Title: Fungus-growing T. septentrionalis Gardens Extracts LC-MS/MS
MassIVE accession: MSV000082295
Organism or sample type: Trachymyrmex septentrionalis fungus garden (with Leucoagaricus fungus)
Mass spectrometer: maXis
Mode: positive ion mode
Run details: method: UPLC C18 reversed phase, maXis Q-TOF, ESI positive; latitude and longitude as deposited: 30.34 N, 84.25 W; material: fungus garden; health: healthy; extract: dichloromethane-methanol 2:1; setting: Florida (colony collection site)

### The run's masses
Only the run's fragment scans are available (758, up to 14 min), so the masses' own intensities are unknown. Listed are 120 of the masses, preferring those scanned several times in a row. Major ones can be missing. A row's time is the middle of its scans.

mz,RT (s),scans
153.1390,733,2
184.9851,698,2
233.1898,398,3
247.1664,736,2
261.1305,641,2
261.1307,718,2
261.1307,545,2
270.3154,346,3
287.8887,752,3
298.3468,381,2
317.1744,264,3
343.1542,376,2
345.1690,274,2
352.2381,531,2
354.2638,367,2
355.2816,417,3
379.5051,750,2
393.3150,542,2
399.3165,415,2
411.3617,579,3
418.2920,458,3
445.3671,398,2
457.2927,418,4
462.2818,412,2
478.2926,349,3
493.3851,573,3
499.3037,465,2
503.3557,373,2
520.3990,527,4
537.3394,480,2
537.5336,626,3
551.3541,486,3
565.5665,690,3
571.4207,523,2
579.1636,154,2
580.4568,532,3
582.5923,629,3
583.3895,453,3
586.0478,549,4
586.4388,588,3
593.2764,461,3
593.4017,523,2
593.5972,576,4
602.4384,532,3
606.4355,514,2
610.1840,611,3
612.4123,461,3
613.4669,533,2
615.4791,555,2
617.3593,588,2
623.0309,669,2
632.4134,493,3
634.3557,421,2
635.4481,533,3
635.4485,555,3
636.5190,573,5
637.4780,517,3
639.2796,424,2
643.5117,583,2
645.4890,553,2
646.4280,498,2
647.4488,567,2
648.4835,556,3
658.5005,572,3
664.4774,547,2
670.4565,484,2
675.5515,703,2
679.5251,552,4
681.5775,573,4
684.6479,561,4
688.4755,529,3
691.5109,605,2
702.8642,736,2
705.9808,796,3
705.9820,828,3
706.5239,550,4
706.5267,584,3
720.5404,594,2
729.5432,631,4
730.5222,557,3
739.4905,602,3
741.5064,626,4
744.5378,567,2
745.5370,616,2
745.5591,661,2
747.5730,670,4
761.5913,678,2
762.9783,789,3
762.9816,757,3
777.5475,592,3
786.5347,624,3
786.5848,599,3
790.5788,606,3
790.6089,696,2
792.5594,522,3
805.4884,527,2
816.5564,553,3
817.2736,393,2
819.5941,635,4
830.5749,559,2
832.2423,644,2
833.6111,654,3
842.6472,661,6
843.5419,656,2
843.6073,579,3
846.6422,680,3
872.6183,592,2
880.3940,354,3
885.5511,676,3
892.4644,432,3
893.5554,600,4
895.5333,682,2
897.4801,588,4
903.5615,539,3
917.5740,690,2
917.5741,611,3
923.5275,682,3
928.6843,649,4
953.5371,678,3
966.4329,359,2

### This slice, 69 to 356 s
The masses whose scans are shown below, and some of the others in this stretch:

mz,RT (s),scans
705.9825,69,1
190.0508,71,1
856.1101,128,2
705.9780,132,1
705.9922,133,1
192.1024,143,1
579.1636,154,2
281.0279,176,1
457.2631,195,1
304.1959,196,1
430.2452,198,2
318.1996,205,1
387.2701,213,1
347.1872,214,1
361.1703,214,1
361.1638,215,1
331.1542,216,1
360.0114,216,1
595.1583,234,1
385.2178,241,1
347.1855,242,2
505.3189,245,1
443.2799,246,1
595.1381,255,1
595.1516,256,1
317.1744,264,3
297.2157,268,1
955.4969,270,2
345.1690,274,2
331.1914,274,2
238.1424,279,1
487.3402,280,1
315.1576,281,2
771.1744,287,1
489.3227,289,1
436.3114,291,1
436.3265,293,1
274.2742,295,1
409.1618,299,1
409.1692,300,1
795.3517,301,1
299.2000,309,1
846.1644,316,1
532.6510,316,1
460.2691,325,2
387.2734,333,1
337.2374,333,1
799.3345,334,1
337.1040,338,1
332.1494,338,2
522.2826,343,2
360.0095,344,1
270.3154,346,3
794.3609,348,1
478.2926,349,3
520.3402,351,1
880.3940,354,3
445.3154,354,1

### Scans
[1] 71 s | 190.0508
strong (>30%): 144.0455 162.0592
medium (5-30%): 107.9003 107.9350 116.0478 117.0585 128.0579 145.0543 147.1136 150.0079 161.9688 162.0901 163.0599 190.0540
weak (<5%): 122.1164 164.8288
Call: Best ion formula, uncertain: C10H8NO3+. This scan alone may not settle the call.

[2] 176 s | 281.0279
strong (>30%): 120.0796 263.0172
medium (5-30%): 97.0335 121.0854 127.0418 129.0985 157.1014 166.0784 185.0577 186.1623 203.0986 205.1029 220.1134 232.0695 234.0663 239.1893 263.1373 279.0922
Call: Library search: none. Formula candidates: C12H14BrN2O+ 0.18. Mass differences fit H2O to 263.0172.

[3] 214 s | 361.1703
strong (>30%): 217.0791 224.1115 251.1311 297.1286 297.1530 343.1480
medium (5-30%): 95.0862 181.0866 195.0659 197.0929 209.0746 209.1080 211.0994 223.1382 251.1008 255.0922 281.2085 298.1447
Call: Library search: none. No formula scored well. Mass differences fit CH2O2 + H2O to 297.1530. Low-mass fragments fit 95.0862 C7H11+.

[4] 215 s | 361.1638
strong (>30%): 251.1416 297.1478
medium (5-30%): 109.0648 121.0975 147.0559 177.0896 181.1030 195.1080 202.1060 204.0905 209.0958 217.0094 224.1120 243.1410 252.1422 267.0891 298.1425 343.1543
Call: Likely formula C20H24O6 ([M+H]+, ion C20H25O6+). Estimated probability 0.78.
Fragment ions: 343.1543: C20H23O5+ loss of H2O; 298.1425: C15H22O6+•; 297.1478: C19H21O3+ loss of CH2O2 + H2O; 251.1416: C18H19O+ loss of C2H6O5; 209.0958: C15H13O+ loss of C5H12O5; 109.0648: C7H9O+

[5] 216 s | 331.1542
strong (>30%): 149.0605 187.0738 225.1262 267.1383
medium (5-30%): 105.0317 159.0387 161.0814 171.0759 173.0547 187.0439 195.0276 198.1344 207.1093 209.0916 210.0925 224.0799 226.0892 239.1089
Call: Ion formula C19H23O5+; adduct and structure open. Much of the strong signal is not assigned to this ion.

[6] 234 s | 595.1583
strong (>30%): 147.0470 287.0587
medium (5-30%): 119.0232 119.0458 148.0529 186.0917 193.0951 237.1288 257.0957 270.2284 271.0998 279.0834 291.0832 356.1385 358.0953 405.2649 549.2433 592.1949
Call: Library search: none. Formula candidates: C26H31N2O12S+ 0.09.

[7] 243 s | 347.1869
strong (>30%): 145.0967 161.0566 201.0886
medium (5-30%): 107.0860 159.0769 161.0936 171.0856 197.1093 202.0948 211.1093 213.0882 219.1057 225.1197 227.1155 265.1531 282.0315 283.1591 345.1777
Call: Best ion formula, uncertain: C20H27O5+. This scan alone may not settle the call. Much of the strong signal is not assigned to this ion.

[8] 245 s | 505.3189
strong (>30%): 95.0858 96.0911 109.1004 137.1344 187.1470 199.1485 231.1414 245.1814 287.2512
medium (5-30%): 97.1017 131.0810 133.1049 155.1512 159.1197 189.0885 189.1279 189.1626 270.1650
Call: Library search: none. No formula scored well. Low-mass fragments fit 131.0810 C5H11N2O2+, 97.1017 C7H13+, 95.0858 C7H11+.

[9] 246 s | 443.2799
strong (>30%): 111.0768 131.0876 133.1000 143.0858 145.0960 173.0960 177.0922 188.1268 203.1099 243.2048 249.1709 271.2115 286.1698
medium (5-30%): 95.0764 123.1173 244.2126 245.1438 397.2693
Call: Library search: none. No formula scored well. Low-mass fragments fit 143.0858 C11H11+, 123.1173 C9H15+.

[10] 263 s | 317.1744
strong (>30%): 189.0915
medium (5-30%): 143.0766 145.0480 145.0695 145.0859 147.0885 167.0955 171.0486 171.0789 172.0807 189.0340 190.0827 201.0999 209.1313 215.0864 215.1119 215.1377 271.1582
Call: Likely formula C19H24O4 ([M+H]+, ion C19H25O4+). Estimated probability 0.82.
Fragment ions: 215.0864: C17H11+; 209.1313: C16H17+ loss of C3H8O4; 189.0915: C12H13O2+ loss of C7H12O2; 145.0859: C7H13O3+ loss of C12H12O

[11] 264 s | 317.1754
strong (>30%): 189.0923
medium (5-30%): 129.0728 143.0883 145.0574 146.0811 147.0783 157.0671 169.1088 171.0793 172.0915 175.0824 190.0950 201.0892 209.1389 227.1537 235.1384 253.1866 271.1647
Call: Likely formula C19H24O4 ([M+H]+, ion C19H25O4+). Estimated probability 0.77.
Fragment ions: 189.0923: C12H13O2+ loss of C7H12O2; 171.0793: C12H11O+ loss of C7H14O3

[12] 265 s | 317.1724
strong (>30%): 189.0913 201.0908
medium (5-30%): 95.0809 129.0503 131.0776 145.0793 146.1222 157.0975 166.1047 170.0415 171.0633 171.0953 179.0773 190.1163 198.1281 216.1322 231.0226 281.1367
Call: Best ion formula, uncertain: C19H25O4+. This scan alone may not settle the call. Much of the strong signal is not assigned to this ion.

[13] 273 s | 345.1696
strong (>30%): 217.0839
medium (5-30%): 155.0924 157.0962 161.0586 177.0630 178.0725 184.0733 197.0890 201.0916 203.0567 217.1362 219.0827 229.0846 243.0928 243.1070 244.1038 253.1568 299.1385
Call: Likely formula C20H24O5 ([M+H]+, ion C20H25O5+).

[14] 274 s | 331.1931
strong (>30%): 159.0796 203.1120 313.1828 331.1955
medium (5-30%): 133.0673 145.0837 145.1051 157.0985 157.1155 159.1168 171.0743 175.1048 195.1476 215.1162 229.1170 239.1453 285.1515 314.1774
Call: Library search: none. No formula scored well. Mass differences fit H2O to 313.1828, C2H6O to 285.1515. Low-mass fragments fit 159.1168 C12H15+.

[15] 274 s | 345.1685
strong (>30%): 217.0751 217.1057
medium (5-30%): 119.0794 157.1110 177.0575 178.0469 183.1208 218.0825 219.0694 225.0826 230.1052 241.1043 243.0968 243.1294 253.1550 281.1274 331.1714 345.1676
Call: Ion formula C20H25O5+; adduct and structure open. This scan alone may not settle the call. Much of the strong signal is not assigned to this ion.

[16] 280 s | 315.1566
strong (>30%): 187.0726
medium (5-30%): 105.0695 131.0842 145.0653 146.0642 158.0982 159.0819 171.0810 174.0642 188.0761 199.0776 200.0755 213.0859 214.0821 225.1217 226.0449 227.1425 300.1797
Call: Ion formula C19H23O4+; adduct and structure open. This scan alone may not settle the call. Much of the strong signal is not assigned to this ion.

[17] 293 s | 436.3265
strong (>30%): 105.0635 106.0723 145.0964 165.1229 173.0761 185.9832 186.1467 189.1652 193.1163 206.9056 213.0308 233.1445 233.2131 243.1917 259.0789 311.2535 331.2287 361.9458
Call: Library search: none. No formula scored well. Low-mass fragments fit 165.1229 C6H17N2O3+, 145.0964 C6H13N2O2+.

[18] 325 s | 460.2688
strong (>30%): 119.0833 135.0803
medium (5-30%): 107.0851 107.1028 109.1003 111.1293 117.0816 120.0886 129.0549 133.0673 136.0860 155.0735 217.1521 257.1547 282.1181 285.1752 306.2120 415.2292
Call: Ion formula C26H38NO6+; adduct and structure open. Much of the strong signal is not assigned to this ion.

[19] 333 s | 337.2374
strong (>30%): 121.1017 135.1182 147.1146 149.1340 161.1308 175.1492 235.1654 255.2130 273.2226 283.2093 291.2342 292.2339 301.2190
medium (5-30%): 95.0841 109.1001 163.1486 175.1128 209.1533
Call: Best ion formula, uncertain: C20H33O4+. The call may need more than this one scan.

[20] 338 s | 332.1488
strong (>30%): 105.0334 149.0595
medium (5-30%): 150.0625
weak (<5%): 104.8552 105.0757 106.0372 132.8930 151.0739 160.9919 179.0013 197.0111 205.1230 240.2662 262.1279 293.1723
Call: Ion formula C18H22NO5+; adduct and structure open. This ion alone may not settle the call. Estimated probability 0.94.
Fragment ions: 149.0595: C9H9O2+ loss of C9H13NO3; 105.0334: C7H5O+

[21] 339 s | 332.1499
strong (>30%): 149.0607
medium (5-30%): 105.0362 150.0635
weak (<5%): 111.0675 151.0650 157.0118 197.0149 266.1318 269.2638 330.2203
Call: Best ion formula, uncertain: C18H22NO5+. This ion alone may not settle the call. Estimated probability 0.76.
Fragment ions: 149.0607: C9H9O2+ loss of C9H13NO3

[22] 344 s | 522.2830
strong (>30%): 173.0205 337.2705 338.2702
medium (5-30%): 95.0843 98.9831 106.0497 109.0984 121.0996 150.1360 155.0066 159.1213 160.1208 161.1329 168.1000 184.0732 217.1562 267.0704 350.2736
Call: Ion formula C24H45NO9P+; adduct and structure open. Estimated probability 0.90. Likely class: Glycerophospholipids.
Fragment ions: 338.2702: C20H36NO3+ loss of C4H9O6P; 184.0732: C5H15NO4P+; 173.0205: C3H10O6P+; 161.1329: C12H17+; 106.0497: C3H8NO3+; 98.9831: H4O4P+; 95.0843: C7H11+

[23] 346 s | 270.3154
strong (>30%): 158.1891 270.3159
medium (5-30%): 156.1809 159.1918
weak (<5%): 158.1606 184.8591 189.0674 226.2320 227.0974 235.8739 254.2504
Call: Ion formula C18H40N+; adduct and structure open. This scan alone may not settle the call.

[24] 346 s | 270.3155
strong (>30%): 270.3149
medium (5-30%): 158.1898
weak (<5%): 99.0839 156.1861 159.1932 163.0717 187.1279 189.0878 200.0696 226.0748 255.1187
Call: Tentatively Dimethyldioctylammonium, CCCCCCCC[N+](C)(C)CCCCCCCC (C18H40N, [M]+). Estimated probability 0.58. Likely class: Organonitrogen compounds.
Ranked candidates for C18H40N [M]+: Dimethyldioctylammonium, CCCCCCCC[N+](C)(C)CCCCCCCC 0.58; other 0.42
Fragment ions: 270.3149: precursor; 158.1898: C10H24N+ loss of C8H16

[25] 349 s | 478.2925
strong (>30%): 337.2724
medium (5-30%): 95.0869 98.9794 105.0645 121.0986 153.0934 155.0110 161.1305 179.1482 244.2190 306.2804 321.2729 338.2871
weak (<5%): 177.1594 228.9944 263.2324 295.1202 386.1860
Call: lysophosphatidylethanolamine; LPE 18:2; C23H44NO7P; [M+H]+.
Fragment ions: 337.2724: C21H37O3+ loss of C2H8NO4P; 306.2804: C20H36NO+ loss of C3H9O6P; 155.0110: C3H8O5P+; 95.0869: C7H11+

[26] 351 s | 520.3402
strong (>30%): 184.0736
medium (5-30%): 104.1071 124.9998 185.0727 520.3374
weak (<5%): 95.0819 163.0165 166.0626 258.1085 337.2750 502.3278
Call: Fragments are those of a lysophosphatidylcholine. Mass fits LPC 18:2, C26H50NO7P, as [M+H]+. Double-bond position and branching are not determined.
Fragment ions: 520.3374: precursor; 184.0736: C5H15NO4P+; 124.9998: C2H6O4P+; 104.1071: C5H14NO+

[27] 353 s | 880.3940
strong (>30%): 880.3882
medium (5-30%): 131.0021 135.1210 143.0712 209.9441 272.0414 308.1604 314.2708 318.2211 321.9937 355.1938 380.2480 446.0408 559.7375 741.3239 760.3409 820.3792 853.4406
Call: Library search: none. No formula scored well. Mass differences fit C2H4O2 to 820.3792.

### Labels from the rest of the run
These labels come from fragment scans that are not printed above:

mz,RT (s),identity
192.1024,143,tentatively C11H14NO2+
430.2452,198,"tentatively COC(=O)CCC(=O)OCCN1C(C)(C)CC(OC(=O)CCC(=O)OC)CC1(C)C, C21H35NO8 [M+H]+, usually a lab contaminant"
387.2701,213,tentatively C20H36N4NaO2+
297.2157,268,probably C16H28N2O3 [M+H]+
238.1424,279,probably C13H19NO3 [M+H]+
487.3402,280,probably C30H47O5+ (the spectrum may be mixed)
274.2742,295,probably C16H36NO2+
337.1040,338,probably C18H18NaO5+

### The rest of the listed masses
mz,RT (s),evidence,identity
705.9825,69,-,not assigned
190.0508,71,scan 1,tentatively C10H8NO3+
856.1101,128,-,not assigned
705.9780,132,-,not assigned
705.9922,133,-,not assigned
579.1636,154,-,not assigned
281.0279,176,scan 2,not assigned
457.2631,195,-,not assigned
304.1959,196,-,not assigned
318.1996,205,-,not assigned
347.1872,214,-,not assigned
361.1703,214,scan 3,not assigned
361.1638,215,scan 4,probably C20H24O6 [M+H]+
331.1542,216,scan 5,probably C19H23O5+ (the spectrum may be mixed)
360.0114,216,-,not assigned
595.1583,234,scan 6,not assigned
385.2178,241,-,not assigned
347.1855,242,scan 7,tentatively C20H27O5+ (the spectrum may be mixed)
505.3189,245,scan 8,not assigned
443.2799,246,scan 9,not assigned
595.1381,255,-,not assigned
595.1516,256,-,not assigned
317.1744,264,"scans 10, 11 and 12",probably C19H24O4 [M+H]+
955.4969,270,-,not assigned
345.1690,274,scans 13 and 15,probably C20H24O5 [M+H]+
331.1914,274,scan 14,not assigned
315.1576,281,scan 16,probably C19H23O4+ (the spectrum may be mixed)
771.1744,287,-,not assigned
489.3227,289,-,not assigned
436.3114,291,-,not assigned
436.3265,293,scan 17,not assigned
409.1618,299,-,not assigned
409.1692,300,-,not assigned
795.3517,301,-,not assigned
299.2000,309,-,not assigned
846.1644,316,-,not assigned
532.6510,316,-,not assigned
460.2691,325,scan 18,probably C26H38NO6+ (the spectrum may be mixed)
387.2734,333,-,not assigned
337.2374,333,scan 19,tentatively C20H33O4+
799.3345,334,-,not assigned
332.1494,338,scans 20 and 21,probably C18H22NO5+
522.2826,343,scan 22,C24H45NO9P+
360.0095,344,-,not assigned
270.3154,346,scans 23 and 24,"tentatively Dimethyldioctylammonium, C18H40N [M]+, usually a lab contaminant"
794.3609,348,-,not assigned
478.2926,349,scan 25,"LPE 18:2, C23H44NO7P [M+H]+"
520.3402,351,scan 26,"LPC 18:2, C26H50NO7P [M+H]+"
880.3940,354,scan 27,not assigned
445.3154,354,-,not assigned